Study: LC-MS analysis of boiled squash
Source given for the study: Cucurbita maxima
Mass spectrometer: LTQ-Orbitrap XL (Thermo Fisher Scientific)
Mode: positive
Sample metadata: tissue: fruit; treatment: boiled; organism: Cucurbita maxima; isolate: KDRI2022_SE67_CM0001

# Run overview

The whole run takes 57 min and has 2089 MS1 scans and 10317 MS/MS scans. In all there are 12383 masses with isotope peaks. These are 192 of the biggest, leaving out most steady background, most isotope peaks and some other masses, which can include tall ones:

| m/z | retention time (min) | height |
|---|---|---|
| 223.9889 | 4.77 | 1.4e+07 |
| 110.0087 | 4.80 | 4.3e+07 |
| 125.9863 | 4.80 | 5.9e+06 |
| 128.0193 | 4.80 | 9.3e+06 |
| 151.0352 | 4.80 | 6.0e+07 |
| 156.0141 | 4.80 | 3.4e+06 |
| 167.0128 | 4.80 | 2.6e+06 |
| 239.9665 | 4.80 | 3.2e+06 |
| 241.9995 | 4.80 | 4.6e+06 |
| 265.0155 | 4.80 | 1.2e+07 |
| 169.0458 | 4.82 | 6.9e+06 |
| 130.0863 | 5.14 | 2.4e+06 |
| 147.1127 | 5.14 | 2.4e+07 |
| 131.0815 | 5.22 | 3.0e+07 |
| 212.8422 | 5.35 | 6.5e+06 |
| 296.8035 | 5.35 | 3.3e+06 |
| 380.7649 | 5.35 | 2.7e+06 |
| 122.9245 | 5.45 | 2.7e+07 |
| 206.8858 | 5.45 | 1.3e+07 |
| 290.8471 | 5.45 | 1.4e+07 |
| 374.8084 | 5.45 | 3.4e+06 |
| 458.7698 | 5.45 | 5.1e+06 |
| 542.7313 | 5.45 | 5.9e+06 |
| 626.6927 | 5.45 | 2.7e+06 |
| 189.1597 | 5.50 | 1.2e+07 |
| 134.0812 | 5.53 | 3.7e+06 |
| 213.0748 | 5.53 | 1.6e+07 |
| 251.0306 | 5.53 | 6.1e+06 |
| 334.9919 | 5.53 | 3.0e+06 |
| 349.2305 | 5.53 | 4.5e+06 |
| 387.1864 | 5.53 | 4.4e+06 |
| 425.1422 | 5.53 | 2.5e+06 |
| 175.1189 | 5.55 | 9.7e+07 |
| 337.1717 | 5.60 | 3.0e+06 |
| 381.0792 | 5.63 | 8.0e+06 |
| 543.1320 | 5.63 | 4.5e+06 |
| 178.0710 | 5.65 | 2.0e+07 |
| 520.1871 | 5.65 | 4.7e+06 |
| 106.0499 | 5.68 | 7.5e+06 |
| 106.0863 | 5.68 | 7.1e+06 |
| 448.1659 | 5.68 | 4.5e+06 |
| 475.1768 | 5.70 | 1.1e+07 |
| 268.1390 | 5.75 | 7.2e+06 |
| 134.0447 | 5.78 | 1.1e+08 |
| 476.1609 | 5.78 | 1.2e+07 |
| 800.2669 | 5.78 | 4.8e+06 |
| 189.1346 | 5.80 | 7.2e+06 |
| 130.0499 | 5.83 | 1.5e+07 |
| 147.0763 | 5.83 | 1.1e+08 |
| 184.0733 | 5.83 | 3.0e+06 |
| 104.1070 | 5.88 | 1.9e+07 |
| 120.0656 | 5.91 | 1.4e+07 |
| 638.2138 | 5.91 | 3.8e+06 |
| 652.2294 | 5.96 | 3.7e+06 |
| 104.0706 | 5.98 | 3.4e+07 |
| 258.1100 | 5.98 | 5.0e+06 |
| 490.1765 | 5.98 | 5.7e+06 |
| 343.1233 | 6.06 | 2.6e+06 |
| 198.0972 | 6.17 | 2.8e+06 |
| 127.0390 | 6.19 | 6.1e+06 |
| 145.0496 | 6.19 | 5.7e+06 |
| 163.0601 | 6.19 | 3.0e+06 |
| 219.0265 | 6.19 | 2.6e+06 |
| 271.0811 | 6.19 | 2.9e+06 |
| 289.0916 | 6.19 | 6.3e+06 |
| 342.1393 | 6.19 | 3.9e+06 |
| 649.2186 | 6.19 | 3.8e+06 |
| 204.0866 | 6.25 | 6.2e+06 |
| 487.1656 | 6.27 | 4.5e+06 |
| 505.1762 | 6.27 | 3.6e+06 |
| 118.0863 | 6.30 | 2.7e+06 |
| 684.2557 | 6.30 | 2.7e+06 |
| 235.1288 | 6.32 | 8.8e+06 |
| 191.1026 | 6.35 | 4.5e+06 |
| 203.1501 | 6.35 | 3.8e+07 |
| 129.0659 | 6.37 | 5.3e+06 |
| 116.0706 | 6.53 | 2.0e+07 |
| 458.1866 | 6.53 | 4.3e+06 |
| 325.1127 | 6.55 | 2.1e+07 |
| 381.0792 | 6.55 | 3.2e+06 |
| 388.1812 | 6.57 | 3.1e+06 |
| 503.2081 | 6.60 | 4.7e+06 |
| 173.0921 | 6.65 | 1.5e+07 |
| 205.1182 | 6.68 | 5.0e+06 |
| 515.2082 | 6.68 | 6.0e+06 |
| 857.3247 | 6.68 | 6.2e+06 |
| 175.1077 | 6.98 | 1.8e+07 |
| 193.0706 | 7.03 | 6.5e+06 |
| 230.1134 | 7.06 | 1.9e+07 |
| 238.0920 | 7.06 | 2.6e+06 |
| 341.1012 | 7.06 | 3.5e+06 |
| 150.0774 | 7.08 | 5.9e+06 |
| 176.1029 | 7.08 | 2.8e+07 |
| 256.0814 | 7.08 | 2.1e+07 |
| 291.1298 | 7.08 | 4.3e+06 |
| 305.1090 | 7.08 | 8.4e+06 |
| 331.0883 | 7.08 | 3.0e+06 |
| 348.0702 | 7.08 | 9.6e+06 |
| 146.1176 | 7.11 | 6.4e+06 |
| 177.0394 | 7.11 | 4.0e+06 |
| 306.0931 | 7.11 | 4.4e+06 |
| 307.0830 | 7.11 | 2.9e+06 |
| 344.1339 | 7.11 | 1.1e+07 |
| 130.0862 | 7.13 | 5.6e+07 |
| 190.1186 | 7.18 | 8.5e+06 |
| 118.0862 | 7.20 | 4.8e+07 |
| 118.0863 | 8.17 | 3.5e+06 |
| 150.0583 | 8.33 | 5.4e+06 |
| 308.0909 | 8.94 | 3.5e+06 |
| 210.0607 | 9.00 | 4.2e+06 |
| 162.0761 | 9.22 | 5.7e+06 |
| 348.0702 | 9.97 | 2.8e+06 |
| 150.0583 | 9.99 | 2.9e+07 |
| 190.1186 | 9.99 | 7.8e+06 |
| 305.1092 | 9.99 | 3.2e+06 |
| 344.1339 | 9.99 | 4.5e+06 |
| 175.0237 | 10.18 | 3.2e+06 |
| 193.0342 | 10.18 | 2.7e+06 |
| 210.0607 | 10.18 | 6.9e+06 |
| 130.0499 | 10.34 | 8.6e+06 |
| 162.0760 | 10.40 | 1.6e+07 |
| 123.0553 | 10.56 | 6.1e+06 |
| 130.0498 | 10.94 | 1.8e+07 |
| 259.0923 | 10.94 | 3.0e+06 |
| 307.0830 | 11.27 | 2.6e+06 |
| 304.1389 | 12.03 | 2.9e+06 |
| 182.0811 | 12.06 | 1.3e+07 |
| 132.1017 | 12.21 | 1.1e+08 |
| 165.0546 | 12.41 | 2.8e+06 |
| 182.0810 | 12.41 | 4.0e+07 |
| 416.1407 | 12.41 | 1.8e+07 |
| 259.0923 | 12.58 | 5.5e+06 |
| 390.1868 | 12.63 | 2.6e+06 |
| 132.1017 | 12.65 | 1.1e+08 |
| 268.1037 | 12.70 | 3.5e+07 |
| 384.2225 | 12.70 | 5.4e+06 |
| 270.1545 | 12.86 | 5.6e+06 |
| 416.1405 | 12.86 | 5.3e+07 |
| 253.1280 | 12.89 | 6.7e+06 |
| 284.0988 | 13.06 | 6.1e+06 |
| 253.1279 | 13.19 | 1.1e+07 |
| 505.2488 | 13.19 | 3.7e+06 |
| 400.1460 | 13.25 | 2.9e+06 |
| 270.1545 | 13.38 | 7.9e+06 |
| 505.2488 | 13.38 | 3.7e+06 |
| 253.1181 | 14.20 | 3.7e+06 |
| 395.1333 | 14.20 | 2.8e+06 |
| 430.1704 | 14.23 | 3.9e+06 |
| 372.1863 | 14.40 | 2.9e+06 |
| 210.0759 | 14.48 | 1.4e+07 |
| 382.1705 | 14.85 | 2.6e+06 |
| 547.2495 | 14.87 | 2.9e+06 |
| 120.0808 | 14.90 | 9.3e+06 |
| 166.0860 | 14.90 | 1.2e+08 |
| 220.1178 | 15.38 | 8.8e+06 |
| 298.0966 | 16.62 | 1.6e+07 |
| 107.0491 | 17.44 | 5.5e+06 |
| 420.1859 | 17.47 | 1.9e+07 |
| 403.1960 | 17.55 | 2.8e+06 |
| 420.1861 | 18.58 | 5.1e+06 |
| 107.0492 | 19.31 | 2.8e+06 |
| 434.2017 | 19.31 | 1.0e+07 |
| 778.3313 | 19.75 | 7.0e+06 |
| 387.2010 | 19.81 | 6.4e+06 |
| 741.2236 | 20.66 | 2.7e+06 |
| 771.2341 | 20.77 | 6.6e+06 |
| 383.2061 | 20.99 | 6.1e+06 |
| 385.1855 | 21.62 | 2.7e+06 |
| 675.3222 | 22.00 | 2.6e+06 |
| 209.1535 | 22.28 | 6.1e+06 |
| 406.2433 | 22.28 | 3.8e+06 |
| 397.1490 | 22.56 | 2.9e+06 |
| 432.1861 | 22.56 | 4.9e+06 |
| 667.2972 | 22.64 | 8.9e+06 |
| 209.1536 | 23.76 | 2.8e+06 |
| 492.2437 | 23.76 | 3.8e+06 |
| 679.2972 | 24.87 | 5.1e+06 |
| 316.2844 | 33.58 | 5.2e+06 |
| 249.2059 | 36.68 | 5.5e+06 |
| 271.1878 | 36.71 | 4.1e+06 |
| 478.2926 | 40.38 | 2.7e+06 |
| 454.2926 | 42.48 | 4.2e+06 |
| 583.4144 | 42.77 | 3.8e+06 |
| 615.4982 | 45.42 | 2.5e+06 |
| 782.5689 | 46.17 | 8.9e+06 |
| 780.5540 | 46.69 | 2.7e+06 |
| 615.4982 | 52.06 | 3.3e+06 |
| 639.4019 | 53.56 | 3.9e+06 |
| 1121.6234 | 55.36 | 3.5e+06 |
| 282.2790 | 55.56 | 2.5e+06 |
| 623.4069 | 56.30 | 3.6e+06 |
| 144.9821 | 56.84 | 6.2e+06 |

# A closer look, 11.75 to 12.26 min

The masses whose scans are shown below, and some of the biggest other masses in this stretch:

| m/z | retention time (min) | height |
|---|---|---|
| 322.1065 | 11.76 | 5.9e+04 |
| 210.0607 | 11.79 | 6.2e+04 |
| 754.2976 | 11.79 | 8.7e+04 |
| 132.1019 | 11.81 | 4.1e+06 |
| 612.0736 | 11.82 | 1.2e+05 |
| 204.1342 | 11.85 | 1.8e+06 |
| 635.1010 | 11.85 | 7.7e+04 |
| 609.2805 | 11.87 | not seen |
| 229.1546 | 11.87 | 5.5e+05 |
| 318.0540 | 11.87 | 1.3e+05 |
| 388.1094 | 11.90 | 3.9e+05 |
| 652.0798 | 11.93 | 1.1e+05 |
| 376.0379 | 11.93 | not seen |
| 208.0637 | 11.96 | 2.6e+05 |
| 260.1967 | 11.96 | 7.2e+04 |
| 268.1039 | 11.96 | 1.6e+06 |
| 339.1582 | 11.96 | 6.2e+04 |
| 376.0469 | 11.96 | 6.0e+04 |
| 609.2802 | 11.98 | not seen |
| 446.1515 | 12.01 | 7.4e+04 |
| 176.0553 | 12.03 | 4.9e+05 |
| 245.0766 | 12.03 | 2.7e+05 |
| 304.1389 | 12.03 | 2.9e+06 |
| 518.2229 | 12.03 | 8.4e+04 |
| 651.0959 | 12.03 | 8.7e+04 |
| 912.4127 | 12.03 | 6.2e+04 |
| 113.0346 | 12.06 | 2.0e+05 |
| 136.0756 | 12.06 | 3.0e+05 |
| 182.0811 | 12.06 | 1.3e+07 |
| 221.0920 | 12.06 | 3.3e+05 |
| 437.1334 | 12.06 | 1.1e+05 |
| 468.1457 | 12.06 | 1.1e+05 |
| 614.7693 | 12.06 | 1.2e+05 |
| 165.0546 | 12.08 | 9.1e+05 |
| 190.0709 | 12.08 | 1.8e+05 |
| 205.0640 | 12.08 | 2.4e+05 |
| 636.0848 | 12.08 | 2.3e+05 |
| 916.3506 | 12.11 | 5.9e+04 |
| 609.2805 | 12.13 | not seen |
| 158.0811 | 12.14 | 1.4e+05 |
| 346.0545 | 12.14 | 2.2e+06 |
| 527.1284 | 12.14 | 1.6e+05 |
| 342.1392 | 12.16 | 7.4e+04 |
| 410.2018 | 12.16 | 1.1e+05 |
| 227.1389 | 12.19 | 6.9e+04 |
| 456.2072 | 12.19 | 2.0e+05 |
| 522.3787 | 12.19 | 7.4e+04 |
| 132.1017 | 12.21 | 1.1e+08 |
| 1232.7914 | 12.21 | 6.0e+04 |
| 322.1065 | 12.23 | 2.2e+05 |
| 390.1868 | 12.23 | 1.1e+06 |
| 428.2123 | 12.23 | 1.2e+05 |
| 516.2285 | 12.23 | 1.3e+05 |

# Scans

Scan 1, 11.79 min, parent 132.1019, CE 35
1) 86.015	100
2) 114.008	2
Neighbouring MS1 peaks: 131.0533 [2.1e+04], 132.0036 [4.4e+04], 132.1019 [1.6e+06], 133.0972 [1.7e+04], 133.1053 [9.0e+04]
Best ion formula, uncertain: C6H14NO2+. A better scan would help confirm this. Much of the strong signal is not assigned to this ion.

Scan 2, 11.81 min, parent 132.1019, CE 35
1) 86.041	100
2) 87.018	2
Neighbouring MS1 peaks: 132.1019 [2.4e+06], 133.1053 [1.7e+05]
Best ion formula, uncertain: C6H14NO2+. Much of the strong signal is not assigned to this ion.

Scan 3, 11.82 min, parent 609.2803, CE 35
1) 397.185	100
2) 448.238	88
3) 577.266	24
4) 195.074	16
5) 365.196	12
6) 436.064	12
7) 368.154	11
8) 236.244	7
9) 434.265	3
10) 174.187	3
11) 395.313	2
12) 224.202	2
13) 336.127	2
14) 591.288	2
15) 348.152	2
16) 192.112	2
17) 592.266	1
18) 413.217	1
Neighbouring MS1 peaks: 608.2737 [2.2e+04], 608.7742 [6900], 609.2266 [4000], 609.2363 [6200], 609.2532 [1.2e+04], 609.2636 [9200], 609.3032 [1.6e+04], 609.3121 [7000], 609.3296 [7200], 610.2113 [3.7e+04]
Tentatively Reserpine, COC(=O)C1C2CC3c4[nH]c5cc(OC)ccc5c4CCN3CC2CC(OC(=O)c2cc(OC)c(OC)c(OC)c2)C1OC (C33H40N2O9, [M+H]+). A better scan would help confirm this. Confidence 0.51.
Peak formulas, by exact mass: m/z 365.196 C20H29O6+; m/z 397.185 C20H29O8+
Possible structures for C33H40N2O9 [M+H]+ (probability): Reserpine, COC(=O)C1C2CC3c4[nH]c5cc(OC)ccc5c4CCN3CC2CC(OC(=O)c2cc(OC)c(OC)c(OC)c2)C1OC: 0.51; Methoserpidine, COC(=O)C1C2CC3c4[nH]c5ccc(OC)cc5c4CCN3CC2CC(OC(=O)c2cc(OC)c(OC)c(OC)c2)C1OC: 0.11; none of these: 0.38

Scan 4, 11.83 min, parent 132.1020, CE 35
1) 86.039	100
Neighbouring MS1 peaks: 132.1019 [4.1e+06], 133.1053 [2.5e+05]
Best ion formula, uncertain: C6H14NO2+. A better scan would help confirm this. Much of the strong signal is not assigned to this ion.

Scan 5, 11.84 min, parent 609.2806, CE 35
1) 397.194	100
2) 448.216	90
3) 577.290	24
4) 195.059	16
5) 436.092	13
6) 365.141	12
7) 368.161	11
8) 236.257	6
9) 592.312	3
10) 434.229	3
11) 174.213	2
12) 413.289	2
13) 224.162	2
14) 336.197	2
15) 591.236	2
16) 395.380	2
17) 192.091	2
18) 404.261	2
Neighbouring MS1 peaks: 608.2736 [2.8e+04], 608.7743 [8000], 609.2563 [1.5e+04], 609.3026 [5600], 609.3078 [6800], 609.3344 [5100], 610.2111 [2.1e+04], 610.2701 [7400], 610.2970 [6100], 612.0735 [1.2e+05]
Tentatively Reserpine, COC(=O)C1C2CC3c4[nH]c5cc(OC)ccc5c4CCN3CC2CC(OC(=O)c2cc(OC)c(OC)c(OC)c2)C1OC (C33H40N2O9, [M+H]+). A better scan would help confirm this. Confidence 0.52.
Peak formulas, by exact mass: m/z 195.059 C5H11N2O6+; m/z 365.141 C22H21O5+
Possible structures for C33H40N2O9 [M+H]+ (probability): Reserpine, COC(=O)C1C2CC3c4[nH]c5cc(OC)ccc5c4CCN3CC2CC(OC(=O)c2cc(OC)c(OC)c(OC)c2)C1OC: 0.52; Methoserpidine, COC(=O)C1C2CC3c4[nH]c5ccc(OC)cc5c4CCN3CC2CC(OC(=O)c2cc(OC)c(OC)c(OC)c2)C1OC: 0.12; none of these: 0.36

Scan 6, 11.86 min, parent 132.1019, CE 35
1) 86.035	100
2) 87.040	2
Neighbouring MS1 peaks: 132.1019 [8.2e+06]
Best ion formula, uncertain: C6H14NO2+. A better scan would help confirm this. Confidence 0.88.

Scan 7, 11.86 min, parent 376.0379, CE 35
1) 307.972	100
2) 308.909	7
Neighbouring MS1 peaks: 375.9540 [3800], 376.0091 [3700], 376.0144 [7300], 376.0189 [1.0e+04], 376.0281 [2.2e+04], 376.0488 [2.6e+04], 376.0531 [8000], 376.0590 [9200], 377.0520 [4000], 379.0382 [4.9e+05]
Best ion formula, uncertain: C15H17Cl3N3O2+. Much of the strong signal is not assigned to this ion.

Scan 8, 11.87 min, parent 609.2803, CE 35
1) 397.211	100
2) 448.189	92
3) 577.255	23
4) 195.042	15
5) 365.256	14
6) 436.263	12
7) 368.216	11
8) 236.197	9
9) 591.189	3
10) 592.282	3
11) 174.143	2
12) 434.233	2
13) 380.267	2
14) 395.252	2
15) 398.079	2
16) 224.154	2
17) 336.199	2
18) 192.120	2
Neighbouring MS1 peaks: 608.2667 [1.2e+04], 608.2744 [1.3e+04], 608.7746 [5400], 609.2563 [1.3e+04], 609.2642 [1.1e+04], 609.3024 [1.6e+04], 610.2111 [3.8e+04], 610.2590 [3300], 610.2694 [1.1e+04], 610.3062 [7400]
[M+H]+ of C33H40N2O9; probably Reserpine, COC(=O)C1C2CC3c4[nH]c5cc(OC)ccc5c4CCN3CC2CC(OC(=O)c2cc(OC)c(OC)c(OC)c2)C1OC or a near isomer. Confidence 0.87.
Peak formulas, by exact mass: m/z 195.042 C8H7N2O4+; m/z 397.211 C23H29N2O4+; m/z 436.263 C31H34NO+; m/z 448.189 C30H26NO3+; m/z 577.255 C32H37N2O8+
Possible structures for C33H40N2O9 [M+H]+ (probability): Reserpine, COC(=O)C1C2CC3c4[nH]c5cc(OC)ccc5c4CCN3CC2CC(OC(=O)c2cc(OC)c(OC)c(OC)c2)C1OC: 0.28; Methoserpidine, COC(=O)C1C2CC3c4[nH]c5ccc(OC)cc5c4CCN3CC2CC(OC(=O)c2cc(OC)c(OC)c(OC)c2)C1OC: 0.09; none of these: 0.63

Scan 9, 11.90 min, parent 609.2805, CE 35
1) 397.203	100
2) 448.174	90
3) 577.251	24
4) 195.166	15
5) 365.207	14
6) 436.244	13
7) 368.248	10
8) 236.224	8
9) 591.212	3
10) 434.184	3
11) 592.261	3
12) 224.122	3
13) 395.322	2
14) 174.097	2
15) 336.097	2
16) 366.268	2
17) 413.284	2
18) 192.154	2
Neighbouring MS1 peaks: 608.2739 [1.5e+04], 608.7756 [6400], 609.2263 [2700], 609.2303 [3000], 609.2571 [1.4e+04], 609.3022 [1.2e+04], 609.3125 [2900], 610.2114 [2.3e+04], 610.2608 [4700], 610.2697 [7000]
[M+H]+ of C33H40N2O9, probably Reserpine, COC(=O)C1C2CC3c4[nH]c5cc(OC)ccc5c4CCN3CC2CC(OC(=O)c2cc(OC)c(OC)c(OC)c2)C1OC. A better scan would help confirm this. Confidence 0.80.
Peak formulas, by exact mass: m/z 365.207 C19H29N2O5+; m/z 397.203 C24H29O5+; m/z 448.174 C26H26NO6+; m/z 577.251 C32H37N2O8+
Possible structures for C33H40N2O9 [M+H]+ (probability): Reserpine, COC(=O)C1C2CC3c4[nH]c5cc(OC)ccc5c4CCN3CC2CC(OC(=O)c2cc(OC)c(OC)c(OC)c2)C1OC: 0.80; none of these: 0.20

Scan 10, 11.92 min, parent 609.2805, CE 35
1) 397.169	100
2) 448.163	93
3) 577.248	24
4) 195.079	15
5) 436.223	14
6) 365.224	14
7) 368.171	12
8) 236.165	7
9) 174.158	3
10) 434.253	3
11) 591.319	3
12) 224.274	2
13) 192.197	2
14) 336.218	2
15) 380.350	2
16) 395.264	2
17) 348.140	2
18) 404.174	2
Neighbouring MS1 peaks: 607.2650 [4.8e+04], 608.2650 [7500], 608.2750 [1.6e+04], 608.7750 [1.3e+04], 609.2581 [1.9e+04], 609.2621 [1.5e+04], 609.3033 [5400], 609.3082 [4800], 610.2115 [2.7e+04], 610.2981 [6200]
Tentatively Reserpine, COC(=O)C1C2CC3c4[nH]c5cc(OC)ccc5c4CCN3CC2CC(OC(=O)c2cc(OC)c(OC)c(OC)c2)C1OC (C33H40N2O9, [M+H]+). A better scan would help confirm this. Confidence 0.65.
Peak formulas, by exact mass: m/z 195.079 C14H11O+; m/z 236.165 C14H22NO2+; m/z 368.171 C18H26NO7+
Possible structures for C33H40N2O9 [M+H]+ (probability): Reserpine, COC(=O)C1C2CC3c4[nH]c5cc(OC)ccc5c4CCN3CC2CC(OC(=O)c2cc(OC)c(OC)c(OC)c2)C1OC: 0.65; Methoserpidine, COC(=O)C1C2CC3c4[nH]c5ccc(OC)cc5c4CCN3CC2CC(OC(=O)c2cc(OC)c(OC)c(OC)c2)C1OC: 0.16; COC(=O)C1C(OC)C(OC(=O)c2cc(OC)c(OC)c(OC)c2)CC2CCN3CCc4c([nH]c5cc(OC)ccc45)C3C21: 0.05; none of these: 0.14

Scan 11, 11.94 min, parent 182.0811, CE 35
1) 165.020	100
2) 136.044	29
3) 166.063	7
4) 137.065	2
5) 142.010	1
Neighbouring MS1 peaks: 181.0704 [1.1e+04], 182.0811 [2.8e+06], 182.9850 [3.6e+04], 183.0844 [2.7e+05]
Best ion formula, uncertain: C9H12NO3+. A better scan would help confirm this. Much of the strong signal is not assigned to this ion.

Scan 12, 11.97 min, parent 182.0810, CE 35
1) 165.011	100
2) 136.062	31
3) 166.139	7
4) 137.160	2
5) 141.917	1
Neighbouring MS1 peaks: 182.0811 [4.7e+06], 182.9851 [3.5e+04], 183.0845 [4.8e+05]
Best ion formula, uncertain: C9H12NO3+. A better scan would help confirm this. Much of the strong signal is not assigned to this ion.

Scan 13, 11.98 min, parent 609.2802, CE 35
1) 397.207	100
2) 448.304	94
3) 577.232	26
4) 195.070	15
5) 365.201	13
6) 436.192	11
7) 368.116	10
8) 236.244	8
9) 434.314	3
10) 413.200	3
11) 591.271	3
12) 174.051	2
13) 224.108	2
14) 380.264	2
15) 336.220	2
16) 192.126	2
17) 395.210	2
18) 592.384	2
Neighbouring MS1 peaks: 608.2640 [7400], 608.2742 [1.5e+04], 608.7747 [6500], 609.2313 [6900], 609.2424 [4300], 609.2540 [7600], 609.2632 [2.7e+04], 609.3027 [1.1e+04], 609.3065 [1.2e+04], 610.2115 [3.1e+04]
Tentatively Reserpine, COC(=O)C1C2CC3c4[nH]c5cc(OC)ccc5c4CCN3CC2CC(OC(=O)c2cc(OC)c(OC)c(OC)c2)C1OC (C33H40N2O9, [M+H]+). Confidence 0.56.
Peak formulas, by exact mass: m/z 365.201 C26H25N2+; m/z 368.116 C20H18NO6+
Possible structures for C33H40N2O9 [M+H]+ (probability): Reserpine, COC(=O)C1C2CC3c4[nH]c5cc(OC)ccc5c4CCN3CC2CC(OC(=O)c2cc(OC)c(OC)c(OC)c2)C1OC: 0.56; Methoserpidine, COC(=O)C1C2CC3c4[nH]c5ccc(OC)cc5c4CCN3CC2CC(OC(=O)c2cc(OC)c(OC)c(OC)c2)C1OC: 0.05; none of these: 0.39

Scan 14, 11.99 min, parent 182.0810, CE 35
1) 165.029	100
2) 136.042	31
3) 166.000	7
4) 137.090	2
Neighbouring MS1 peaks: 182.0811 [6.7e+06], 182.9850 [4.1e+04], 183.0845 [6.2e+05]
Composition C9H12NO3+; not identified further. A better scan would help confirm this. Much of the strong signal is not assigned to this ion.

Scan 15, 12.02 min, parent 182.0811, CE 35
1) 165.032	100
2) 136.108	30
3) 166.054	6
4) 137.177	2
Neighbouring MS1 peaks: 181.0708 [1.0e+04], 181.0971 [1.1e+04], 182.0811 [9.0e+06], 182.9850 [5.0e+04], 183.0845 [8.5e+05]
Best ion formula, uncertain: C9H12NO3+. A better scan would help confirm this. Much of the strong signal is not assigned to this ion.

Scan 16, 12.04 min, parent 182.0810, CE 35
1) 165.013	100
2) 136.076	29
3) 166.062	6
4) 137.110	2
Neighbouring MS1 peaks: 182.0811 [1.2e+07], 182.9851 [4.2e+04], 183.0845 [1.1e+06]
Best ion formula, uncertain: C9H12NO3+. A better scan would help confirm this. Much of the strong signal is not assigned to this ion.

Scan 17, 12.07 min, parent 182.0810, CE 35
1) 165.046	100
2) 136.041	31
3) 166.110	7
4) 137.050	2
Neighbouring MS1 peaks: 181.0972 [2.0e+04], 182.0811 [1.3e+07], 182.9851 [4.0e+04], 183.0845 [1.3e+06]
Composition C9H12NO3+; not identified further. A better scan would help confirm this. Much of the strong signal is not assigned to this ion.

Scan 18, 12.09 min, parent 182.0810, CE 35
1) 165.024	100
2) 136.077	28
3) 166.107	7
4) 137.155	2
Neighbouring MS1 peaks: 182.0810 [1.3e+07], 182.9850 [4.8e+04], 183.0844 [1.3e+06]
Best ion formula, uncertain: C9H12NO3+. A better scan would help confirm this. Much of the strong signal is not assigned to this ion.

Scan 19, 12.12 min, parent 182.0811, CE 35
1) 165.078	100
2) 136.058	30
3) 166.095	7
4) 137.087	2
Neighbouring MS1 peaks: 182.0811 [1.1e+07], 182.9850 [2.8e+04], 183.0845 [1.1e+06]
Best ion formula, uncertain: C9H12NO3+. Confidence 0.74.

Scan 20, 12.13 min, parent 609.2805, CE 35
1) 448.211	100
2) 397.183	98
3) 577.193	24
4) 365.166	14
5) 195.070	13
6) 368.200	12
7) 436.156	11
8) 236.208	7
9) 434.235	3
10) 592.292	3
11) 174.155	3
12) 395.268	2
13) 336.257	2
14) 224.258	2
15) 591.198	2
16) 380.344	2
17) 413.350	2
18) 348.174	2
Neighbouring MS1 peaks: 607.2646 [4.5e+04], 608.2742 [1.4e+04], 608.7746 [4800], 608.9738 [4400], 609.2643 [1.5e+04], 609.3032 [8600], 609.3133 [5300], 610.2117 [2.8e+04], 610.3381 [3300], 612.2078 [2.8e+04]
Tentatively Reserpine, COC(=O)C1C2CC3c4[nH]c5cc(OC)ccc5c4CCN3CC2CC(OC(=O)c2cc(OC)c(OC)c(OC)c2)C1OC (C33H40N2O9, [M+H]+). A better scan would help confirm this. Confidence 0.66.
Peak formulas, by exact mass: m/z 368.200 C26H26NO+; m/z 436.156 C21H26NO9+; m/z 448.211 C27H30NO5+
Possible structures for C33H40N2O9 [M+H]+ (probability): Reserpine, COC(=O)C1C2CC3c4[nH]c5cc(OC)ccc5c4CCN3CC2CC(OC(=O)c2cc(OC)c(OC)c(OC)c2)C1OC: 0.66; Methoserpidine, COC(=O)C1C2CC3c4[nH]c5ccc(OC)cc5c4CCN3CC2CC(OC(=O)c2cc(OC)c(OC)c(OC)c2)C1OC: 0.16; COC(=O)C1C(OC)C(OC(=O)c2cc(OC)c(OC)c(OC)c2)CC2CCN3CCc4c([nH]c5cc(OC)ccc45)C3C21: 0.05; none of these: 0.13

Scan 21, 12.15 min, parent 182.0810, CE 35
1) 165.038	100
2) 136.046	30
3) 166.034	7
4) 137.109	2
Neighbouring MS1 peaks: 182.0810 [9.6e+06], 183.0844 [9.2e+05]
Best ion formula, uncertain: C9H12NO3+. A better scan would help confirm this. Much of the strong signal is not assigned to this ion.

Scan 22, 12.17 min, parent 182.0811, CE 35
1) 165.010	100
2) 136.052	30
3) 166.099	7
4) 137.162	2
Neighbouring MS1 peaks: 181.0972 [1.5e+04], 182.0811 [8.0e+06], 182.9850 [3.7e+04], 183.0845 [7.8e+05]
Best ion formula, uncertain: C9H12NO3+. A better scan would help confirm this. Much of the strong signal is not assigned to this ion.

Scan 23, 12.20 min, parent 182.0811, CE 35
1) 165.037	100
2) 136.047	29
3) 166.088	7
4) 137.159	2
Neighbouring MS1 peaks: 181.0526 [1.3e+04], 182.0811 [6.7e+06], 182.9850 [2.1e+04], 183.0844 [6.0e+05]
Best ion formula, uncertain: C9H12NO3+. A better scan would help confirm this. Much of the strong signal is not assigned to this ion.

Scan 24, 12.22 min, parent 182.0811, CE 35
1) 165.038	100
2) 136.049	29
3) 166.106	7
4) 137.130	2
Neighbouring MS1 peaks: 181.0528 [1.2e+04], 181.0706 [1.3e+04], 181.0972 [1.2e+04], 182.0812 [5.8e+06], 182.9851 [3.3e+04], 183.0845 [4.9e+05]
Best ion formula, uncertain: C9H12NO3+. A better scan would help confirm this. Much of the strong signal is not assigned to this ion.

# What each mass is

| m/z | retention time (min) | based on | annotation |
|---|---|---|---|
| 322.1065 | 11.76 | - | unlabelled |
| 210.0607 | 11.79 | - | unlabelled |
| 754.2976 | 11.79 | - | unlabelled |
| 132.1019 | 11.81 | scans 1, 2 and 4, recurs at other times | tentatively C6H14NO2+ (the spectrum may be mixed) (perhaps background, or a peak's tail) |
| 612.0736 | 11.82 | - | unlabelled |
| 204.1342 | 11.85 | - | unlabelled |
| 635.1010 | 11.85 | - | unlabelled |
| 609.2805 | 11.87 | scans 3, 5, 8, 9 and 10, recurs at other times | likely Reserpine or an isomer, C33H40N2O9 [M+H]+, often an added standard (not in the survey scan, so doubtful) (perhaps background, or a peak's tail) |
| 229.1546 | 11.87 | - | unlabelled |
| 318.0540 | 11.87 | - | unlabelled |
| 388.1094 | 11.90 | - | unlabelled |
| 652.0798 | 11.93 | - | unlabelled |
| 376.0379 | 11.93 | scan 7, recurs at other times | tentatively C15H17Cl3N3O2+ (the spectrum may be mixed) (not in the survey scan, so doubtful) (perhaps background, or a peak's tail) |
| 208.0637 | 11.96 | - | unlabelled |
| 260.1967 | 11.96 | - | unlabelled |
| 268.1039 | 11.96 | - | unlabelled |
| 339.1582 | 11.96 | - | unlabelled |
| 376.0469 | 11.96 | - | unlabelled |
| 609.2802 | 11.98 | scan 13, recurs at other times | tentatively Reserpine, C33H40N2O9 [M+H]+, often an added standard (not in the survey scan, so doubtful) (perhaps background, or a peak's tail) |
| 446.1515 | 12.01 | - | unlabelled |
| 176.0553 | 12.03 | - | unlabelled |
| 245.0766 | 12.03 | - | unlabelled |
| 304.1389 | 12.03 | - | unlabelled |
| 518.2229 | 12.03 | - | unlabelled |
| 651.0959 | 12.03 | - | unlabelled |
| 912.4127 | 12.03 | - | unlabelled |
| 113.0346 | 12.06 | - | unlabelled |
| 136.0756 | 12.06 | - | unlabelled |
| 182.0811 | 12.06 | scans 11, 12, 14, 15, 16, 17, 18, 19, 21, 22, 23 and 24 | tentatively C9H12NO3+ (the spectrum may be mixed) |
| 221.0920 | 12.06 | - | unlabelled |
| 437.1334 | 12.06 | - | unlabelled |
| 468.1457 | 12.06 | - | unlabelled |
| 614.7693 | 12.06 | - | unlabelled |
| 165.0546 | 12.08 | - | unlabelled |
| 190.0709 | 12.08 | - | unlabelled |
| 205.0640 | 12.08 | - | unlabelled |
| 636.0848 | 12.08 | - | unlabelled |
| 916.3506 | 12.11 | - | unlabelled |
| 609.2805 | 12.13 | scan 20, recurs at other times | tentatively Reserpine, C33H40N2O9 [M+H]+, often an added standard (not in the survey scan, so doubtful) (perhaps background, or a peak's tail) |
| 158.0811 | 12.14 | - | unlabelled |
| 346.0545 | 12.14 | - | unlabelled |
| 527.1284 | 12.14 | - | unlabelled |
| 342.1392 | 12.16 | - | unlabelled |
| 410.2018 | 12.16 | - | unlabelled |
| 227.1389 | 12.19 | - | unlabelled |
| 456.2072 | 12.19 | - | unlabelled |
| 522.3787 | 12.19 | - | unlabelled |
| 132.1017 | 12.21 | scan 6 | tentatively C6H14NO2+ |
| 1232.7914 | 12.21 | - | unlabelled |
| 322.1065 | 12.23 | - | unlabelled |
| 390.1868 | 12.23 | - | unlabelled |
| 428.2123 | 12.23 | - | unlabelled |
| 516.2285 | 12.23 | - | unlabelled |